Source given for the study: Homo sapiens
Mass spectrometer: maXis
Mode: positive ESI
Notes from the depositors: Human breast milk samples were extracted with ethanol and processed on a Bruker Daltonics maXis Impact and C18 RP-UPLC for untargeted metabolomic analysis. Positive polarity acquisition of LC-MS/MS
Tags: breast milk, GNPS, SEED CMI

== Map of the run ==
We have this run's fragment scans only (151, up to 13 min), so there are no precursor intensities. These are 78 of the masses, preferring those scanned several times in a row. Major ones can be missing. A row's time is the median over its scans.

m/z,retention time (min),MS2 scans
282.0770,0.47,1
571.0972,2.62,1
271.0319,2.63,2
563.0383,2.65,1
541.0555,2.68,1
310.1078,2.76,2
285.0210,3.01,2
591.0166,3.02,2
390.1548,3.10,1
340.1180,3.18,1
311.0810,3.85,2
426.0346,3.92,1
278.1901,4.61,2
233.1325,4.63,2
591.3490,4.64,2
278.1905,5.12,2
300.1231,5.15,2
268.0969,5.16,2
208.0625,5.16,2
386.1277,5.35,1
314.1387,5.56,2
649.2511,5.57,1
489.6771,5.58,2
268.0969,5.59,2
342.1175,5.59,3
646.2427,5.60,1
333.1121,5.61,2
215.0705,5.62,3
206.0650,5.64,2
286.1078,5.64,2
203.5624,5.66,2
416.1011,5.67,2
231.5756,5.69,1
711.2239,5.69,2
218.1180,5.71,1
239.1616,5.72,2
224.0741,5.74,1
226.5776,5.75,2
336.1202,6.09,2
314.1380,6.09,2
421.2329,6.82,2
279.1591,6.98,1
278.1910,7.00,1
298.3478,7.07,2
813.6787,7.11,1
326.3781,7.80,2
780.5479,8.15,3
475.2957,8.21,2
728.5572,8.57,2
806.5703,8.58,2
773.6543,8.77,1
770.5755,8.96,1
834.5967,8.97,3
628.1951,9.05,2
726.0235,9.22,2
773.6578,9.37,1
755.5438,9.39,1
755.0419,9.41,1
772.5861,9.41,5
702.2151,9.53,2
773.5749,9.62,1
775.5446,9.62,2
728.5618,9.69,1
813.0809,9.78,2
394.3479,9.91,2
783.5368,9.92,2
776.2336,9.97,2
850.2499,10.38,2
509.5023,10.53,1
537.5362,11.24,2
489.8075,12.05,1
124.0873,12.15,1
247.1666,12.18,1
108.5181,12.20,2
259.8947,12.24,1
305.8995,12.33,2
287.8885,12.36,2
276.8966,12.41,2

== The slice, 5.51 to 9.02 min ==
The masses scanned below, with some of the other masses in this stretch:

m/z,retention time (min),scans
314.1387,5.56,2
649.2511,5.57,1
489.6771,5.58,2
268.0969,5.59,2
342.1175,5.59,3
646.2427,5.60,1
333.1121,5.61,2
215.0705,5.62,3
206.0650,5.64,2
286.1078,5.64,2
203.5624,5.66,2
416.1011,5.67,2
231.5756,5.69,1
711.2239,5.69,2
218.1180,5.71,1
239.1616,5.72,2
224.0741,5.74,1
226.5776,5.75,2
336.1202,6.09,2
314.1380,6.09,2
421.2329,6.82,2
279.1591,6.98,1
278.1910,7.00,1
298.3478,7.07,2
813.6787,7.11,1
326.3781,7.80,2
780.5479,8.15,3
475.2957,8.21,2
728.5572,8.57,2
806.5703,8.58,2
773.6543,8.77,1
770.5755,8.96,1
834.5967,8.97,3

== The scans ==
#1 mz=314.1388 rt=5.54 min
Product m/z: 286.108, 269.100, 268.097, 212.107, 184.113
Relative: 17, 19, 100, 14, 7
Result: [M+H]+ of C18H19NO4; best candidate, uncertain: Coumarin 314, CCOC(=O)c1cc2cc3c4c(c2oc1=O)CCCN4CCC3. (p = 0.60). Likely class: Coumarins and derivatives.
Peaks: 286.108 = C16H16NO4+ | 268.097 = C16H14NO3+ | 212.107 = C14H14NO+ | 184.113 = C13H14N+
Ranked candidates for C18H19NO4 [M+H]+: Coumarin 314, CCOC(=O)c1cc2cc3c4c(c2oc1=O)CCCN4CCC3 0.60 | other 0.40

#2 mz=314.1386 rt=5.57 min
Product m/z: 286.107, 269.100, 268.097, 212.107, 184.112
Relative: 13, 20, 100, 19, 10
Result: [M+H]+ of C18H19NO4; best candidate, uncertain: Coumarin 314, CCOC(=O)c1cc2cc3c4c(c2oc1=O)CCCN4CCC3. (p = 0.59). Likely class: Coumarins and derivatives.
Peaks: 286.107 = C16H16NO4+ | 268.097 = C16H14NO3+ | 212.107 = C14H14NO+ | 184.112 = C13H14N+
Ranked candidates for C18H19NO4 [M+H]+: Coumarin 314, CCOC(=O)c1cc2cc3c4c(c2oc1=O)CCCN4CCC3 0.59 | other 0.41

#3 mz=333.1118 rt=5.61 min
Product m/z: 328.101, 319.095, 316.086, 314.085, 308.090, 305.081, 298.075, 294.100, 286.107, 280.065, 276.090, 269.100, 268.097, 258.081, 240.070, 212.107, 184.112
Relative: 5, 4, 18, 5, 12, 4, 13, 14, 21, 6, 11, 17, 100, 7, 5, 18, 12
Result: Likely metal adduct ion. (p = 0.62)

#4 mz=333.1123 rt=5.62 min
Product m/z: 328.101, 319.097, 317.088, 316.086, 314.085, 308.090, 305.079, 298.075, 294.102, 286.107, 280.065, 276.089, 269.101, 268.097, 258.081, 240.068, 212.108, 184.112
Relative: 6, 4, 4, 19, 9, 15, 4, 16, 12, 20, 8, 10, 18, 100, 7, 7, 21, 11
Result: Likely metal adduct ion. (p = 0.62)

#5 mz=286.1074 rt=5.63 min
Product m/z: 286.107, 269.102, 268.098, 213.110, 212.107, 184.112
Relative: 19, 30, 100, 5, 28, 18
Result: Best ion formula, uncertain: C16H16NO4+. Another ion of the same compound would help confirm this. (p = 0.83).
Peaks: 286.107 = C16H16NO4+ (precursor) | 268.098 = C16H14NO3+ | 212.107 = C14H14NO+ | 184.112 = C13H14N+

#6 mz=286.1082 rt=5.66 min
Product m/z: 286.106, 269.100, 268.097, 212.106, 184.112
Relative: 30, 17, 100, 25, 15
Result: Likely Coumarin 343, O=C(O)c1cc2cc3c4c(c2oc1=O)CCCN4CCC3 (C16H15NO4, [M+H]+). (p = 0.82). Likely class: Coumarins and derivatives.
Peaks: 286.106 = C16H16NO4+ (precursor) | 268.097 = C16H14NO3+ | 212.106 = C14H14NO+ | 184.112 = C13H14N+
Ranked candidates for C16H15NO4 [M+H]+: Coumarin 343, O=C(O)c1cc2cc3c4c(c2oc1=O)CCCN4CCC3 0.82 | other 0.18

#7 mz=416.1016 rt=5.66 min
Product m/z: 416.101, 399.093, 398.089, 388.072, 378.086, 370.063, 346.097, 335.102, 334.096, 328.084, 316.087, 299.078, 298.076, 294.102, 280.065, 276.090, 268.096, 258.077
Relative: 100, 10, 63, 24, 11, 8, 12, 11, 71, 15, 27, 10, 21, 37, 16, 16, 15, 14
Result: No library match. Formula: undetermined.

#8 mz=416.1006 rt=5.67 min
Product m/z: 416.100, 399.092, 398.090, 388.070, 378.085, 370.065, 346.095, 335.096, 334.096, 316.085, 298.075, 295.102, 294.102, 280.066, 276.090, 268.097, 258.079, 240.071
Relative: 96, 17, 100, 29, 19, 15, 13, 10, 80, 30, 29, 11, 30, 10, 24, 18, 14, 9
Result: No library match. Candidate ion formulas, none certain: C17H22NO9S+, score 0.79; C20H19ClN3O5+, score 0.19. If C17H22NO9S+: assigned ions: 398.090 C17H20NO8S+, 388.070 C15H18NO9S+, 378.085 C14H20NO9S+, 346.095 C14H20NO7S+, 334.096 C13H20NO7S+, 316.085 C13H18NO6S+, 298.075 C13H16NO5S+, 280.066 C9H14NO9+, 276.090 C11H18NO5S+, 268.097 C16H14NO3+, 258.079 C11H16NO4S+, 240.071 C7H14NO8+. Neutral losses: H2O to 398.090, C2H4 to 388.070.

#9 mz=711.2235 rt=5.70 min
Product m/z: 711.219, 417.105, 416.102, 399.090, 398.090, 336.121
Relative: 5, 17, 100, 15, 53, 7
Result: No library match. Candidate ion formulas, none certain: C31H39N2O17+, score 0.10.

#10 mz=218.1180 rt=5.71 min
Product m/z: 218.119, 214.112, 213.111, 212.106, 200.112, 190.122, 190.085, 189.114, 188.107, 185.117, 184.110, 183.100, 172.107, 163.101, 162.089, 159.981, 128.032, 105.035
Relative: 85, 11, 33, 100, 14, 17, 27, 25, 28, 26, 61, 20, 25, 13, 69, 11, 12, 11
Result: Best ion formula, uncertain: C13H16NO2+. A better scan would help confirm this. Some main peaks are unassigned, so the spectrum may be mixed.

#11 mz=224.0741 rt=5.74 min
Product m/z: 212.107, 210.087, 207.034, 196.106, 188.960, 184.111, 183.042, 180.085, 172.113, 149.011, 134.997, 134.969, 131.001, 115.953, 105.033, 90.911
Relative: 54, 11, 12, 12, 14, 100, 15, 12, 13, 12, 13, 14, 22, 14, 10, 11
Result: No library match. Formula: undetermined. Neutral losses: CO2 to 180.085.

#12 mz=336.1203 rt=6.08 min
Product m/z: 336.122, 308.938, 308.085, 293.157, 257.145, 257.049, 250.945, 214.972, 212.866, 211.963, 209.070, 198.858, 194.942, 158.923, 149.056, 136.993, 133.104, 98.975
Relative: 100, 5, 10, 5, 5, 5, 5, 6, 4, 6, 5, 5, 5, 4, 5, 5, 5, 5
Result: Composition C18H19NNaO4+; not identified further. Another ion of the same compound would help confirm this.

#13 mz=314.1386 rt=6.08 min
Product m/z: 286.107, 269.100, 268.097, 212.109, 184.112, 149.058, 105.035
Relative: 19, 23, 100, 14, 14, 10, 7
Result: Likely Coumarin 314, CCOC(=O)c1cc2cc3c4c(c2oc1=O)CCCN4CCC3 (C18H19NO4, [M+H]+). (p = 0.87). Likely class: Coumarins and derivatives. A better scan would help confirm this.
Peaks: 286.107 = C16H16NO4+ | 268.097 = C16H14NO3+ | 184.112 = C13H14N+
Ranked candidates for C18H19NO4 [M+H]+: Coumarin 314, CCOC(=O)c1cc2cc3c4c(c2oc1=O)CCCN4CCC3 0.87 | other 0.13

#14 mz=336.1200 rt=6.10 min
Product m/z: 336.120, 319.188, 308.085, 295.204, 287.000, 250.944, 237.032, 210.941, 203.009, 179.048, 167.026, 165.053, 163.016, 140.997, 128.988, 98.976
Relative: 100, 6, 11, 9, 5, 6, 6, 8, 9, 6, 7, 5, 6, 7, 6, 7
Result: Elutes with scan 13, and together they fit one molecule, C18H19NO4, as [M+H]+ there and [M+Na]+ here. That would make the ion C18H19NNaO4+.

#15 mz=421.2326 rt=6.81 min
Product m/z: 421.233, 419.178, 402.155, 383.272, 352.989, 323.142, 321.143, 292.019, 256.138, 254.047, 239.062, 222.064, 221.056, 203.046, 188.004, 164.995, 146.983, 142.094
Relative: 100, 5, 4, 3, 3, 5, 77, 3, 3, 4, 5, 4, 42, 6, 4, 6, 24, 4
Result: [M+Na]+ of C18H39O7P; best candidate, uncertain: Tri(butoxyethyl)phosphate, CCCCOCCOP(=O)(OCCOCCCC)OCCOCCCC. (p = 0.58). Likely class: Organic phosphoric acids and derivatives.
Peaks: 421.233 = C18H39NaO7P+ (precursor) | 321.143 = C12H27NaO6P+ | 221.056 = C6H15NaO5P+ | 146.983 = C2H5NaO4P+
Ranked candidates for C18H39O7P [M+Na]+: Tri(butoxyethyl)phosphate, CCCCOCCOP(=O)(OCCOCCCC)OCCOCCCC 0.77 | other 0.23

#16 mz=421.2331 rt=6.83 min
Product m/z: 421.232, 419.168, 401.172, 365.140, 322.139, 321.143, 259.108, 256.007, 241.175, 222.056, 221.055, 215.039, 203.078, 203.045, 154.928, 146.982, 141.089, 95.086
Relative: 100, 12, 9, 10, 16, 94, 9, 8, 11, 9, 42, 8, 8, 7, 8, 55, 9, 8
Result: [M+Na]+ of C18H39O7P; best candidate, uncertain: Tri(butoxyethyl)phosphate, CCCCOCCOP(=O)(OCCOCCCC)OCCOCCCC. (p = 0.58). Likely class: Organic phosphoric acids and derivatives.
Peaks: 421.232 = C18H39NaO7P+ (precursor) | 321.143 = C12H27NaO6P+ | 259.108 = C10H21NaO4P+ | 221.055 = C6H15NaO5P+ | 203.045 = C6H13NaO4P+ | 146.982 = C2H5NaO4P+ | 141.089 = C6H14NaO2+ | 95.086 = C7H11+
Ranked candidates for C18H39O7P [M+Na]+: Tri(butoxyethyl)phosphate, CCCCOCCOP(=O)(OCCOCCCC)OCCOCCCC 0.65 | other 0.35

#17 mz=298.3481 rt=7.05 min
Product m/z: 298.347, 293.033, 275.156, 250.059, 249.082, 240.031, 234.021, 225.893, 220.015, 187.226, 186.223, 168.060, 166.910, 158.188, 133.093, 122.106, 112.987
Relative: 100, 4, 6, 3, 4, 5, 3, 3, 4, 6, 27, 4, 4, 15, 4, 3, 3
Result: Best ion formula, uncertain: C20H44N+. A better scan would help confirm this.

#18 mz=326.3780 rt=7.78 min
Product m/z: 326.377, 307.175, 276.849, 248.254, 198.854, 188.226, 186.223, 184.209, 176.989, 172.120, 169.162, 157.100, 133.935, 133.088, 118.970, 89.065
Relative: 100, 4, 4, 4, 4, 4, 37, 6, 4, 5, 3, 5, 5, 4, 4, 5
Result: Best ion formula, uncertain: C22H48N+.

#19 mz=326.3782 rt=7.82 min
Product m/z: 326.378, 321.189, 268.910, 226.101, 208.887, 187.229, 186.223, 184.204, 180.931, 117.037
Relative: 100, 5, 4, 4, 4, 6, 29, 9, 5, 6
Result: Best ion formula, uncertain: C22H48N+.

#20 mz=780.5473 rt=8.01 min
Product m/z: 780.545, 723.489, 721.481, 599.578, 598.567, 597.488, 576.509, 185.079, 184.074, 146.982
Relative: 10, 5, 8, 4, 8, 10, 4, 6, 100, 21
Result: Best ion formula, uncertain: C42H80NNaO8P+. (p = 0.62). Likely class: Glycerophospholipids.
Peaks: 780.545 = C42H80NNaO8P+ (precursor) | 721.481 = C39H71NaO8P+ | 599.578 = C41H75O2+ | 146.982 = C2H5NaO4P+

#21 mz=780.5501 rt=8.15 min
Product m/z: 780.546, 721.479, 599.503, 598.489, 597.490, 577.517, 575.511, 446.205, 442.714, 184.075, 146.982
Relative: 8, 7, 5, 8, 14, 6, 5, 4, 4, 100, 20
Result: Best ion formula, uncertain: C42H80NNaO8P+. (p = 0.62). Likely class: Glycerophospholipids.
Peaks: 780.546 = C42H80NNaO8P+ (precursor) | 721.479 = C39H71NaO8P+ | 597.490 = C39H65O4+ | 184.075 = C12H10NO+ | 146.982 = C2H5NaO4P+

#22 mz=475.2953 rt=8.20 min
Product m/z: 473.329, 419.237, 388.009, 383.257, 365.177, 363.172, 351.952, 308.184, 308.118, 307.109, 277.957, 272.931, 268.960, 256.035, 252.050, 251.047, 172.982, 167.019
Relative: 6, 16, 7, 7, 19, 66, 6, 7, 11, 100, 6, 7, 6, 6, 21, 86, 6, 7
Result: [M+H]+ of C28H43O4P; best candidate, uncertain: bis(2,4-ditert-butylphenyl) hydrogen phosphate, CC(C)(C)c1ccc(OP(=O)(O)Oc2ccc(C(C)(C)C)cc2C(C)(C)C)c(C(C)(C)C)c1. (p = 0.53). Likely class: Organic phosphoric acids and derivatives. A better scan would help confirm this.
Peaks: 363.172 = C20H28O4P+ | 308.118 = C16H21O4P+• | 307.109 = C16H20O4P+ | 251.047 = C12H12O4P+
Ranked candidates for C28H43O4P [M+H]+: bis(2,4-ditert-butylphenyl) hydrogen phosphate, CC(C)(C)c1ccc(OP(=O)(O)Oc2ccc(C(C)(C)C)cc2C(C)(C)C)c(C(C)(C)C)c1 0.53 | other 0.47

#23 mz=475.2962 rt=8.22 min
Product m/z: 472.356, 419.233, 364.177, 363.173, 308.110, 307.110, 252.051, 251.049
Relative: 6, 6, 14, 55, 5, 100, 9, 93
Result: C28H44O4P+; most likely C28H43O4P as [M+H]+. No structure assigned. (p = 0.88). Likely class: Organic phosphoric acids and derivatives.
Peaks: 419.233 = C24H36O4P+ | 363.173 = C20H28O4P+ | 307.110 = C16H20O4P+

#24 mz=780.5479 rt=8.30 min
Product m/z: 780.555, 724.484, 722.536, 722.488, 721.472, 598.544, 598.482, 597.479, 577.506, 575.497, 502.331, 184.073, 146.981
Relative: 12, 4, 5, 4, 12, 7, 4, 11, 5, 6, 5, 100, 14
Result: Best ion formula, uncertain: C42H80NNaO8P+. (p = 0.62). Likely class: Glycerophospholipids.
Peaks: 780.555 = C42H80NNaO8P+ (precursor) | 502.331 = C26H49NO6P+ | 146.981 = C2H5NaO4P+

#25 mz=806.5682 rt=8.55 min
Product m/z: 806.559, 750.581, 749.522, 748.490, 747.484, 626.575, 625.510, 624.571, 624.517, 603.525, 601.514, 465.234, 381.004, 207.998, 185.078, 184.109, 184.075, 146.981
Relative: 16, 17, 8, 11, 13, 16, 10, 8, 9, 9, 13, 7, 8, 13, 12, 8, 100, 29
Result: Composition C46H81NO8P+; not identified further.

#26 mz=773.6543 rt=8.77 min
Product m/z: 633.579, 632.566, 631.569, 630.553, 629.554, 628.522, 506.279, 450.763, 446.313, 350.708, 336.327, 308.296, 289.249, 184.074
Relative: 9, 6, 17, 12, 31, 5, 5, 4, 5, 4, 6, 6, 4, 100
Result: Lipid: SM 39:1;O2 (C44H89N2O6P, [M+H]+).
Peaks: 336.327 = C22H42NO+ | 308.296 = C20H38NO+ | 289.249 = C15H33N2O3+ | 184.074 = C5H15NO4P+

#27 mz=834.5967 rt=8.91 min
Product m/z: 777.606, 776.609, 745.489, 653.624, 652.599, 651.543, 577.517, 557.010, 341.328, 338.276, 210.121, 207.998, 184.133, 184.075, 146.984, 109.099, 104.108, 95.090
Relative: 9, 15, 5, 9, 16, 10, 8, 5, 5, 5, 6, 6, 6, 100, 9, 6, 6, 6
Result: Best ion formula, uncertain: C48H85NO8P+.

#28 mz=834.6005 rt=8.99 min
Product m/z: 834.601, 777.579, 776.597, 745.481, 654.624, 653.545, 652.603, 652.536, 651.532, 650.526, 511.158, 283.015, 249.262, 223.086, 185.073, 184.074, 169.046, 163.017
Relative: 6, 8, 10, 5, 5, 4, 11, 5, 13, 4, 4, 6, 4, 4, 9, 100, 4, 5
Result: Level 3: PC 40:6 | C48H84NO8P | [M+H]+. Sum composition; the individual chains are not resolved.
Peaks: 834.601 = C48H85NO8P+ (precursor) | 777.579 = C46H82O7P+ | 776.597 = C46H83NO6P+ | 652.603 = C44H78NO2+ | 283.015 = C15H8O4P+

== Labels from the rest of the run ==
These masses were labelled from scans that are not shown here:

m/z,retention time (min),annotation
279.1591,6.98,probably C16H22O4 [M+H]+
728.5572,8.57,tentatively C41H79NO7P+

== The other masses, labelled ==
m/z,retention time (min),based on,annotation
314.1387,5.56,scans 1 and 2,"tentatively Coumarin 314, C18H19NO4 [M+H]+, usually a lab contaminant"
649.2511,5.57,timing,"probably [2M+Na]+ of the molecule that gives 314.1387 (tentatively Coumarin 314), usually a lab contaminant"
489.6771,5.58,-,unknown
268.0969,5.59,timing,"probably [M+H-H2O]+ of the molecule that gives 286.1078 (likely Coumarin 343), usually a lab contaminant"
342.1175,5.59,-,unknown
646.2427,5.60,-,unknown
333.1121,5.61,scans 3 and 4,probably a metal adduct ion
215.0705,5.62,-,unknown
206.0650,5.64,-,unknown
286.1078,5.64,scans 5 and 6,"likely Coumarin 343, C16H15NO4 [M+H]+, usually a lab contaminant"
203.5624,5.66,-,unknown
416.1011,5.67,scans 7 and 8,unknown
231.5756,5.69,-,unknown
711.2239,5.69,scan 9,unknown
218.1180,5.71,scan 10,tentatively C13H16NO2+ (the spectrum may be mixed)
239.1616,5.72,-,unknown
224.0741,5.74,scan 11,unknown
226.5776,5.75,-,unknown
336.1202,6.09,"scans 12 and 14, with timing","probably [M+Na]+ of the molecule that gives 314.1380 (likely Coumarin 314), usually a lab contaminant"
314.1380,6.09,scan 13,"likely Coumarin 314, C18H19NO4 [M+H]+, usually a lab contaminant"
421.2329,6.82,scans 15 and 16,"tentatively Tri(butoxyethyl)phosphate, C18H39O7P [M+Na]+, usually a lab contaminant"
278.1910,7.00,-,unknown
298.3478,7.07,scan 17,tentatively C20H44N+
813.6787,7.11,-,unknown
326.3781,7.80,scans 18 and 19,tentatively C22H48N+
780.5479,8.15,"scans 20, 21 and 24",tentatively C42H80NNaO8P+
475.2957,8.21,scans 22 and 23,"tentatively bis(2,4-ditert-butylphenyl) hydrogen phosphate, C28H43O4P [M+H]+, usually a lab contaminant"
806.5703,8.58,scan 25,probably C46H81NO8P+
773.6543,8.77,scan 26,"SM 39:1;O2, C44H89N2O6P [M+H]+"
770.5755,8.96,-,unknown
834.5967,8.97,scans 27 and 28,"PC 40:6, C48H84NO8P [M+H]+"

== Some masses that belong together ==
- At 5.56 min, 2 masses probably come from one molecule, tentatively Coumarin 314 (C18H19NO4), usually a lab contaminant: 314.1387 [M+H]+ and 649.2511 [2M+Na]+.
- At 5.64 min, 2 masses probably come from one molecule, likely Coumarin 343 (C16H15NO4), usually a lab contaminant: 286.1078 [M+H]+ and 268.0969 [M+H-H2O]+.
- At 6.09 min, 2 masses probably come from one molecule, likely Coumarin 314 (C18H19NO4), usually a lab contaminant: 314.1380 [M+H]+ and 336.1202 [M+Na]+.